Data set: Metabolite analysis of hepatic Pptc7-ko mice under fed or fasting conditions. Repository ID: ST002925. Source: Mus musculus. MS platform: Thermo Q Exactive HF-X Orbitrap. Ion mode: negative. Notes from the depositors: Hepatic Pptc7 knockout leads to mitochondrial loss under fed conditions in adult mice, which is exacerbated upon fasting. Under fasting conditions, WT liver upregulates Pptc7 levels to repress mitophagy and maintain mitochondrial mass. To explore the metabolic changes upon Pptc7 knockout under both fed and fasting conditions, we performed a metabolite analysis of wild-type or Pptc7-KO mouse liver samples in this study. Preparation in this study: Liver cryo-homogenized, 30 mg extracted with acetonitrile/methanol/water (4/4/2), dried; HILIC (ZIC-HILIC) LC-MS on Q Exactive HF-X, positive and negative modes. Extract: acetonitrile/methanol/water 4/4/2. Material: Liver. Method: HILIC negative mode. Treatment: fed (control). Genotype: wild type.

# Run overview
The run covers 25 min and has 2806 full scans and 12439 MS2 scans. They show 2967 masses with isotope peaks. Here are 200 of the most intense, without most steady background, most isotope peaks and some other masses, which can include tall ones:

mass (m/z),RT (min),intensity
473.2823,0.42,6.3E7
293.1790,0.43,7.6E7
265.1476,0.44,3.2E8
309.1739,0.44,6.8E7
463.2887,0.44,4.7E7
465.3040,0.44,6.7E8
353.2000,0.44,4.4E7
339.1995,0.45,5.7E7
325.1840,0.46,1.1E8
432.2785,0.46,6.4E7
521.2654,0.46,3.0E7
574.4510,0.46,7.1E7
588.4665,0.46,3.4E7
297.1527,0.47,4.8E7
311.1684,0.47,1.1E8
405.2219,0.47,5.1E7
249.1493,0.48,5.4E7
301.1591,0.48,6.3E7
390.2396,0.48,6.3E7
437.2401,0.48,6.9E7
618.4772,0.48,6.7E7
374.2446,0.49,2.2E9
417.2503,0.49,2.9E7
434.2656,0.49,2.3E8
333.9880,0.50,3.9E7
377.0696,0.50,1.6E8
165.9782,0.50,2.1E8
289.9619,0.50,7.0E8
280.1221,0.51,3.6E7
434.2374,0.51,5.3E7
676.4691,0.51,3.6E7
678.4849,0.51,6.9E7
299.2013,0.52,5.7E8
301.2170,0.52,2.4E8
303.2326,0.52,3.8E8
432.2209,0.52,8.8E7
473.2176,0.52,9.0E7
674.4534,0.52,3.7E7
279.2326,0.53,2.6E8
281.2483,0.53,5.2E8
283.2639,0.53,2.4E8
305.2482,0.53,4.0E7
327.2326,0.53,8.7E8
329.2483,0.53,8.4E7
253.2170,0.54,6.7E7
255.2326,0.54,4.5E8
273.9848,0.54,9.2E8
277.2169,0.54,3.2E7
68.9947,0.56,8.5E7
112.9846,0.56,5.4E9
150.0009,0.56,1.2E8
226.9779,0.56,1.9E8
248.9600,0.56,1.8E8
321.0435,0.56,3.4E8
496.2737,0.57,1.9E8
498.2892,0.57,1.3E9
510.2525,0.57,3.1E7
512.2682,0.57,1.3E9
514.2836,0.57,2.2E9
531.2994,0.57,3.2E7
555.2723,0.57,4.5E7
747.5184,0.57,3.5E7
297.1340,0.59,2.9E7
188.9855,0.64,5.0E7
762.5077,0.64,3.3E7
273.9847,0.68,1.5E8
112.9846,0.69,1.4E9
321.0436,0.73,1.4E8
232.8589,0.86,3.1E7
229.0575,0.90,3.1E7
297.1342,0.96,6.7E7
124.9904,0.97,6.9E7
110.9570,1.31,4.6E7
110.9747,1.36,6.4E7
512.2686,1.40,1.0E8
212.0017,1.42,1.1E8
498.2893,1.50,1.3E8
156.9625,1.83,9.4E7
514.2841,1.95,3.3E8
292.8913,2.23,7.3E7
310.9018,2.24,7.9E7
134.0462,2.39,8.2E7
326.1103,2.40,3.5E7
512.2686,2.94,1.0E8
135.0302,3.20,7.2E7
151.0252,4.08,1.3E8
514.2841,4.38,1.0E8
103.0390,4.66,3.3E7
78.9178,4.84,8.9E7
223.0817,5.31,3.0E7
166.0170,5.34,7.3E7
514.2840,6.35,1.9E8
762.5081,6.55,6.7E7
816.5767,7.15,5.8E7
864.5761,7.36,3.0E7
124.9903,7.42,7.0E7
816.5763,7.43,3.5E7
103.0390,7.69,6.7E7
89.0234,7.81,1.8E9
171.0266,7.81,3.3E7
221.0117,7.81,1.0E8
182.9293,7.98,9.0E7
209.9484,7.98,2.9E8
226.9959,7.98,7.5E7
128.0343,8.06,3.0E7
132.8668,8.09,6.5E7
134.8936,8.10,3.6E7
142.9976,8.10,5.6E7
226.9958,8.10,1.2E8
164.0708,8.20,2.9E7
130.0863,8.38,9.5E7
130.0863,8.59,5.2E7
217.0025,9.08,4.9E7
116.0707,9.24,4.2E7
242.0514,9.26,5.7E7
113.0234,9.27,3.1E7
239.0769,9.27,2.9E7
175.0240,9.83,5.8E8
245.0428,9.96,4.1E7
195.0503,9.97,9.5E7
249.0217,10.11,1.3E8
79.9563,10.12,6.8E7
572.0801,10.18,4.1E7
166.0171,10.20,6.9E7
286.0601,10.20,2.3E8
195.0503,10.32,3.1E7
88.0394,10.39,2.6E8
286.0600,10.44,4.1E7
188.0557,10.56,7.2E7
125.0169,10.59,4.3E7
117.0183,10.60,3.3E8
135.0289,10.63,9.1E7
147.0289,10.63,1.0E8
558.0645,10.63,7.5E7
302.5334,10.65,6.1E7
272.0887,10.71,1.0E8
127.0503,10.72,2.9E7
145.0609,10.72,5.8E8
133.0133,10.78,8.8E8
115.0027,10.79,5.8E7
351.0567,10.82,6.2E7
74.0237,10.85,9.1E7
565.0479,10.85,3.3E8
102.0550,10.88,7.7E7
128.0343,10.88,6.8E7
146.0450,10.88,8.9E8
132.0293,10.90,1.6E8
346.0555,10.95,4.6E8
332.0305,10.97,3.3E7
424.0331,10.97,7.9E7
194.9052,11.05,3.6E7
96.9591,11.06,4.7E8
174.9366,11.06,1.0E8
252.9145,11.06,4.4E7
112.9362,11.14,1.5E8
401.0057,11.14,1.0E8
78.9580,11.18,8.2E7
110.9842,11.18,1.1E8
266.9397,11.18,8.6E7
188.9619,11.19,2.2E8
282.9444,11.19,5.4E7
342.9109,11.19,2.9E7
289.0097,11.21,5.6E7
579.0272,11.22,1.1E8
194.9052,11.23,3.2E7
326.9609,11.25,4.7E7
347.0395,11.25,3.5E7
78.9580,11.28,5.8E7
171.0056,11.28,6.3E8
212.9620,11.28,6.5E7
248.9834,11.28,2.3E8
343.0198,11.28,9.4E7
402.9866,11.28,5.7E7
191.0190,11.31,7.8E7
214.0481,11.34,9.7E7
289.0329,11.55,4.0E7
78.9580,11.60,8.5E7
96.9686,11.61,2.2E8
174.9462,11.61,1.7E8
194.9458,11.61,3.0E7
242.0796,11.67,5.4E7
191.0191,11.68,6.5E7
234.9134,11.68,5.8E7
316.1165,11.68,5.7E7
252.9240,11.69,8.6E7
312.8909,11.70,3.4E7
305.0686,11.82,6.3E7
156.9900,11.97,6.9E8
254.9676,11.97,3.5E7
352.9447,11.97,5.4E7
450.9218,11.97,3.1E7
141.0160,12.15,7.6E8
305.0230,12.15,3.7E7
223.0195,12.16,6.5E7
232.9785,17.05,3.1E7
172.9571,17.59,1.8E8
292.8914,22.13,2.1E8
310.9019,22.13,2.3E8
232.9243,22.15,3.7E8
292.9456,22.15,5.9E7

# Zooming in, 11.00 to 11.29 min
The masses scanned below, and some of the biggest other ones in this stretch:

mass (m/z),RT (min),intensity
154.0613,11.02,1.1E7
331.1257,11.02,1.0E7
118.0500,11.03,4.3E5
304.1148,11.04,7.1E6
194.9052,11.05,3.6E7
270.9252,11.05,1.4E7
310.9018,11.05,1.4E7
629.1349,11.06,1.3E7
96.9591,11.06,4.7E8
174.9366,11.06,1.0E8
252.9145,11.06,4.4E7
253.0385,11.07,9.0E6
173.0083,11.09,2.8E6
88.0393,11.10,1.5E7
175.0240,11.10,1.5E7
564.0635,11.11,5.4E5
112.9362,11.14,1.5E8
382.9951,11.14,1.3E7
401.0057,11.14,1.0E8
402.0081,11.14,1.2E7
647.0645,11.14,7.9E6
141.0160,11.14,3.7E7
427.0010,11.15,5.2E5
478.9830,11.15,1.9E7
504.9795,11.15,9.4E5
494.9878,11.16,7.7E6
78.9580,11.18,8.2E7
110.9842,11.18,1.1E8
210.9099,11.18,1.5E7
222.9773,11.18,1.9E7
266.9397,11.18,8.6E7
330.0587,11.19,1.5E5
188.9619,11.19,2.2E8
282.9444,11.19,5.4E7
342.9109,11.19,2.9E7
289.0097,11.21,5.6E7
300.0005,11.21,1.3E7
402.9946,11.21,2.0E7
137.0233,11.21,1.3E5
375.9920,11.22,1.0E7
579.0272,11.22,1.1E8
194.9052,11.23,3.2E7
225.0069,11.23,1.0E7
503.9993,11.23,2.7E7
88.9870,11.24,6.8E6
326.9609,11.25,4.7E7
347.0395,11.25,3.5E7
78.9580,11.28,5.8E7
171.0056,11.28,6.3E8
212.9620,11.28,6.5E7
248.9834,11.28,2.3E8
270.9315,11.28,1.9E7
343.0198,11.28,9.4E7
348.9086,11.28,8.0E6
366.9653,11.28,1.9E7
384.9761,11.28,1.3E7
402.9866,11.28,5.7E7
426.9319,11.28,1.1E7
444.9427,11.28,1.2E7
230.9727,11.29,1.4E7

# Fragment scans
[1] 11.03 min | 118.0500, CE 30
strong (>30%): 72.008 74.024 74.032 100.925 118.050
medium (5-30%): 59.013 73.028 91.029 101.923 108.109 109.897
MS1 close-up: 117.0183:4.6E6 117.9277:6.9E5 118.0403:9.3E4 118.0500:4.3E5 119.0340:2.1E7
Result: Ion C4H8NO3-, likely [M-H]- of C4H9NO3; structure open. The spectrum may be mixed.

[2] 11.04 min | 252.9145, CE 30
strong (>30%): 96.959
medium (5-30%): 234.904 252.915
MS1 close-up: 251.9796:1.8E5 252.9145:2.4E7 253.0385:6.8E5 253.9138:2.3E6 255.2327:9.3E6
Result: Reads as inorganic or metal-containing ion. Estimated probability 0.80.

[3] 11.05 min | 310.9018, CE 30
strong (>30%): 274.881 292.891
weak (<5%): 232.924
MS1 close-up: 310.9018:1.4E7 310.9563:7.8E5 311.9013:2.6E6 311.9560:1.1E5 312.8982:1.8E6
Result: Best ion formula, uncertain: C5H5Cl2O9S-. This ion alone may not settle the call. Estimated probability 0.61.
Annotated peaks:
  m/z 292.891 C5H3Cl2O8S- (loss of H2O)
  m/z 274.881 C5HCl2O7S- (loss of 2 H2O)

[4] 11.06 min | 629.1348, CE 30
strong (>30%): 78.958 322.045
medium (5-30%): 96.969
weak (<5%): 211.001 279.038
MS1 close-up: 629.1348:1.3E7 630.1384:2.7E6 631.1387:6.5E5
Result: Ranked ion formulas (unconfirmed): C20H30N4O17P-, score 0.56. If right, neutral C20H31N4O17P, [M-H]-. Assuming C20H30N4O17P-: assigned ions: 96.969 H2O4P-, 78.958 O3P-. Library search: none.

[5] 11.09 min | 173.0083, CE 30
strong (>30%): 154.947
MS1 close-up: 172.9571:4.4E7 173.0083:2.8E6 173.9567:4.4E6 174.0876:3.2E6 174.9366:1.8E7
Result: Best ion formula, uncertain: C6H5O6-. This ion alone may not settle the call. Some main peaks are unassigned, so the spectrum may be mixed. The spectrum may be mixed.

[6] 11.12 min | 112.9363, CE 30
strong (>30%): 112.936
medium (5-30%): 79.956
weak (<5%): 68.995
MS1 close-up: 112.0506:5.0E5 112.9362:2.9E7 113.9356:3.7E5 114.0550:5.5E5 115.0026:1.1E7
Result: Reads as inorganic or metal-containing ion. A better scan would help confirm this. Estimated probability 0.78.

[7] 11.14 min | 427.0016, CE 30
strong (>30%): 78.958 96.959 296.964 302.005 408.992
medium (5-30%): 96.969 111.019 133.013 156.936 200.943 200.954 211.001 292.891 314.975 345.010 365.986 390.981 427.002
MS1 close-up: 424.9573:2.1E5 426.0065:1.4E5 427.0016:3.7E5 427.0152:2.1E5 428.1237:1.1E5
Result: Reads as inorganic or metal-containing ion. Estimated probability 0.80.

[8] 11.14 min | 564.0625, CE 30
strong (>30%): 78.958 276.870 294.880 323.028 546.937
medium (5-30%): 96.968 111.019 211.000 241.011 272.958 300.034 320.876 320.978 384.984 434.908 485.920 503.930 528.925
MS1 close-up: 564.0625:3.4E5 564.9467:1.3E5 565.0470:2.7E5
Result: Tentatively NC1C(CO)OC(OP(=O)(O)OP(=O)(O)OCC2OC(n3ccc(=O)[nH]c3=O)C(O)C2O)C(O)C1O or a related isomer (C15H25N3O16P2, [M-H]-). Estimated probability 0.52. Class: Pyrimidine nucleotides.
Annotated peaks:
  m/z 434.908 C7H5N2O16P2- (loss of C8H19N)
  m/z 323.028 C7H17O10P2-
  m/z 211.000 C5H8O7P-
  m/z 111.019 C4H3N2O2-
  m/z 96.968 H2O4P-
  m/z 78.958 O3P-

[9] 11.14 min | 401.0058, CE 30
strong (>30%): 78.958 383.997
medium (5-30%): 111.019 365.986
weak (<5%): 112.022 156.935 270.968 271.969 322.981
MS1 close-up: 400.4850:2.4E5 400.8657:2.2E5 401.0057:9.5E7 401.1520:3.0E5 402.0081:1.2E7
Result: Reads as inorganic or metal-containing ion. Estimated probability 0.80.

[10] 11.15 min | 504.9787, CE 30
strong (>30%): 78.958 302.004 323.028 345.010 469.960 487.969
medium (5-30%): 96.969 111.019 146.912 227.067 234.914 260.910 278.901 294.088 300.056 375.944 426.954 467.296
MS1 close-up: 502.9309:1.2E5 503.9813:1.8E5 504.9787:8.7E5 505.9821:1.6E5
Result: Reads as inorganic or metal-containing ion. A better scan would help confirm this. Estimated probability 0.78.

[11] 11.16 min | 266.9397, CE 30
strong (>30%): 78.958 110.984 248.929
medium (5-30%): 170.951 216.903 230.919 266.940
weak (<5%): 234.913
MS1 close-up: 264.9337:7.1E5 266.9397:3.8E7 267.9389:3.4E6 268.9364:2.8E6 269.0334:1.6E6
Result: Reads as inorganic or metal-containing ion. Estimated probability 0.80.

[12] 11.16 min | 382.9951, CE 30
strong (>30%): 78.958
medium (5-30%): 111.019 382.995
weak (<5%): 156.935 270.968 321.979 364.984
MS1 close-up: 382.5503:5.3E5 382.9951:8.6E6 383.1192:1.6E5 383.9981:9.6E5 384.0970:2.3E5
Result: Reads as inorganic or metal-containing ion. Estimated probability 0.80.

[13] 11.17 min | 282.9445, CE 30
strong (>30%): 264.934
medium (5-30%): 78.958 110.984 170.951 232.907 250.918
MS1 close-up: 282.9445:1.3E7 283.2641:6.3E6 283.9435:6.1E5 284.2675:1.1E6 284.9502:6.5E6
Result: Reads as inorganic or metal-containing ion. Estimated probability 0.80.

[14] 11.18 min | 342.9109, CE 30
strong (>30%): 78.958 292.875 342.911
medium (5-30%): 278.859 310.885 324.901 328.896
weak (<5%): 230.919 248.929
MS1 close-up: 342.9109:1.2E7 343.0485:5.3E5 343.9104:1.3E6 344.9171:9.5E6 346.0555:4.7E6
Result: Reads as inorganic or metal-containing ion. Estimated probability 0.80.

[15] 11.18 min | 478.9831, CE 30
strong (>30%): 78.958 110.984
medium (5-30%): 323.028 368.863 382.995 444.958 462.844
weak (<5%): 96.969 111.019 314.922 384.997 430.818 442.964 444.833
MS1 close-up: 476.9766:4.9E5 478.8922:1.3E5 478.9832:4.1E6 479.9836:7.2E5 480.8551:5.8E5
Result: Reads as inorganic or metal-containing ion. Estimated probability 0.80.

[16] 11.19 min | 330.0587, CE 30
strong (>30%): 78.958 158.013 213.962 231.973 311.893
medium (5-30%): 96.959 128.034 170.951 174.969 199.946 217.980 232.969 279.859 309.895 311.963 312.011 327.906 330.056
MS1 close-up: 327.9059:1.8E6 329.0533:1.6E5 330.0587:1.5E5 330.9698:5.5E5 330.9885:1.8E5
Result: Reads as inorganic or metal-containing ion. Estimated probability 0.65.

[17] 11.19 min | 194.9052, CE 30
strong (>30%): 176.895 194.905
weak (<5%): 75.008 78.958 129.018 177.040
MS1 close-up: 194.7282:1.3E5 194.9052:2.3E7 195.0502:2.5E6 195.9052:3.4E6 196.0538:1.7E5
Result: Reads as inorganic or metal-containing ion. A better scan would help confirm this. Estimated probability 0.78.

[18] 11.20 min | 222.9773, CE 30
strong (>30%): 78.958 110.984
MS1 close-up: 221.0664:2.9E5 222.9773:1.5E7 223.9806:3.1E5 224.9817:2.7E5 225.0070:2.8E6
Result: Reads as inorganic or metal-containing ion. A better scan would help confirm this. Estimated probability 0.78.

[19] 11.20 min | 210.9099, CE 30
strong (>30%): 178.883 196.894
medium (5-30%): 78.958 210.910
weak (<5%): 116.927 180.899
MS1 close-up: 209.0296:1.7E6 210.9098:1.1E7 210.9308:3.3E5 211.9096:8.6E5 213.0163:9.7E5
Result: Reads as inorganic or metal-containing ion. Estimated probability 0.80.

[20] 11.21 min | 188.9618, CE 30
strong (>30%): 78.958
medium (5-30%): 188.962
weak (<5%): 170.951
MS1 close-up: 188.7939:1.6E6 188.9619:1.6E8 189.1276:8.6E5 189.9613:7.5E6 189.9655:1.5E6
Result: Best ion formula, uncertain: C2H6O6PS-. Estimated probability 0.69.
Structure candidates for C2H7O6PS [M-H]-, most likely first:
  methoxysulfonylmethylphosphonic acid, COS(=O)(=O)CP(=O)(O)O, p=0.18
  COP(=O)(O)CS(=O)(=O)O (in silico), p=0.06
  none of these, p=0.76
Annotated peaks:
  m/z 188.962 C2H6O6PS- (precursor)
  m/z 78.958 O3P- (loss of C2H6O3S)

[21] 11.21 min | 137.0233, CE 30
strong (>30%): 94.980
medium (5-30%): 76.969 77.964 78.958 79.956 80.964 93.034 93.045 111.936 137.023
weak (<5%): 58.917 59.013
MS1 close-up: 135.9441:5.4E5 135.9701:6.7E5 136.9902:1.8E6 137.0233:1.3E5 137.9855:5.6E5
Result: Reads as inorganic or metal-containing ion. Estimated probability 0.80. The spectrum may be mixed.

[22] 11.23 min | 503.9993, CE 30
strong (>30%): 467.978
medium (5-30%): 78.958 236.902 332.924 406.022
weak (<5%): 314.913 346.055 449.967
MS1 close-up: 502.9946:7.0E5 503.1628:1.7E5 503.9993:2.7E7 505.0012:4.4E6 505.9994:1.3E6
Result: Reads as inorganic or metal-containing ion. Estimated probability 0.80.

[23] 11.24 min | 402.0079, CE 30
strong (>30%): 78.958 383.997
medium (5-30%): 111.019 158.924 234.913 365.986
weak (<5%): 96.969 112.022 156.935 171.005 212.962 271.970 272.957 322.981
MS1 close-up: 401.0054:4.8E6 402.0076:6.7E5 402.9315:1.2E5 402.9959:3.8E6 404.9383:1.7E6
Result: Reads as inorganic or metal-containing ion. Estimated probability 0.80.

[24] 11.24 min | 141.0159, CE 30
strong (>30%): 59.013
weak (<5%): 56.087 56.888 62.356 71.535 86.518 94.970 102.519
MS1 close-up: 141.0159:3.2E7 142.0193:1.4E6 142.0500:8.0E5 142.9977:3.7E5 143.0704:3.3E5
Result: Composition CH5N2O6-; not identified further. May be an in-source fragment. Some main peaks are unassigned, so the spectrum may be mixed.

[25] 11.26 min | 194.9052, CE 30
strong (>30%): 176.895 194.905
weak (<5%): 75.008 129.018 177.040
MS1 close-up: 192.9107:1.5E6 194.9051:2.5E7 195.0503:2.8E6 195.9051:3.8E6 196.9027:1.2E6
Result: Reads as inorganic or metal-containing ion. A better scan would help confirm this. Estimated probability 0.78.

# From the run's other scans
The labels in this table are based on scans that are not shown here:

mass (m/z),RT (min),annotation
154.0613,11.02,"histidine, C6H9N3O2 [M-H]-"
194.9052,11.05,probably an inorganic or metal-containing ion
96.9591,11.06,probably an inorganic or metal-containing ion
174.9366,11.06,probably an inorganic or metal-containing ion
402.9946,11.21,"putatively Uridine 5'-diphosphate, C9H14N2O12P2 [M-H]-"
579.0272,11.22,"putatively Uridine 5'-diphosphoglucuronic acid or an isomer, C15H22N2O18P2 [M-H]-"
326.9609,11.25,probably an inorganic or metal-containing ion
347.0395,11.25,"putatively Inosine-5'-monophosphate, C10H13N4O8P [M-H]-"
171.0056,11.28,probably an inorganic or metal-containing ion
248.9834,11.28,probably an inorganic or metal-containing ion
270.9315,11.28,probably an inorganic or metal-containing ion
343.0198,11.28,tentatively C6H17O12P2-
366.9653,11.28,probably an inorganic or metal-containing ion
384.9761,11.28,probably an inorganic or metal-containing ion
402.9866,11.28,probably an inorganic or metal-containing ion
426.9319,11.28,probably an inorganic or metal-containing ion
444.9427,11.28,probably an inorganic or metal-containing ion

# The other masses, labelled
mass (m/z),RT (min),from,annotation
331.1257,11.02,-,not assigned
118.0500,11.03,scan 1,probably C4H9NO3 [M-H]- (the spectrum may be mixed)
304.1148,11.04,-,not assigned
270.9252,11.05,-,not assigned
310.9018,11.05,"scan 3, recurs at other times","tentatively C5H5Cl2O9S- (perhaps background, or a peak's tail)"
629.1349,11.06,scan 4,not assigned
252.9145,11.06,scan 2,probably an inorganic or metal-containing ion
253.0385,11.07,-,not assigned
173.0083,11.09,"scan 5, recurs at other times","tentatively C6H5O6- (the spectrum may be mixed) (perhaps background, or a peak's tail)"
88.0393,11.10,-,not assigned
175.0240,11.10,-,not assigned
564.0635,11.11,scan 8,"tentatively NC1C(CO)OC(OP(=O)(O)OP(=O)(O)OCC2OC(n3ccc(=O)[nH]c3=O)C(O)C2O)C(O)C1O or an isomer, C15H25N3O16P2 [M-H]-"
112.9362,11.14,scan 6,probably an inorganic or metal-containing ion
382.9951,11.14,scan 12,probably an inorganic or metal-containing ion
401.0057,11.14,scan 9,probably an inorganic or metal-containing ion
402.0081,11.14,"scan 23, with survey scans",probably an isotope peak of 401.0057
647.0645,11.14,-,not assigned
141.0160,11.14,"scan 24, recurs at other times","probably CH5N2O6- (the spectrum may be mixed) (perhaps background, or a peak's tail)"
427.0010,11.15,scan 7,probably an inorganic or metal-containing ion
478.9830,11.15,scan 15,probably an inorganic or metal-containing ion
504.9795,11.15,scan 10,probably an inorganic or metal-containing ion
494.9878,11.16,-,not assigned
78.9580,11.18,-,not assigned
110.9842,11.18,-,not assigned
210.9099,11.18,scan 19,probably an inorganic or metal-containing ion
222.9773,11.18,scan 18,probably an inorganic or metal-containing ion
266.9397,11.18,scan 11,probably an inorganic or metal-containing ion
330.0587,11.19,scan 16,probably an inorganic or metal-containing ion
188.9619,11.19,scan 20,tentatively C2H6O6PS-
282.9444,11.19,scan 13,probably an inorganic or metal-containing ion
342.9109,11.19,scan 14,probably an inorganic or metal-containing ion
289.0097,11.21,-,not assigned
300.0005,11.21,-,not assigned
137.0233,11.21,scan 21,probably an inorganic or metal-containing ion
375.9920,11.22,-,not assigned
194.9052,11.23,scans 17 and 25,probably an inorganic or metal-containing ion
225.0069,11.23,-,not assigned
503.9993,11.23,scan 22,probably an inorganic or metal-containing ion
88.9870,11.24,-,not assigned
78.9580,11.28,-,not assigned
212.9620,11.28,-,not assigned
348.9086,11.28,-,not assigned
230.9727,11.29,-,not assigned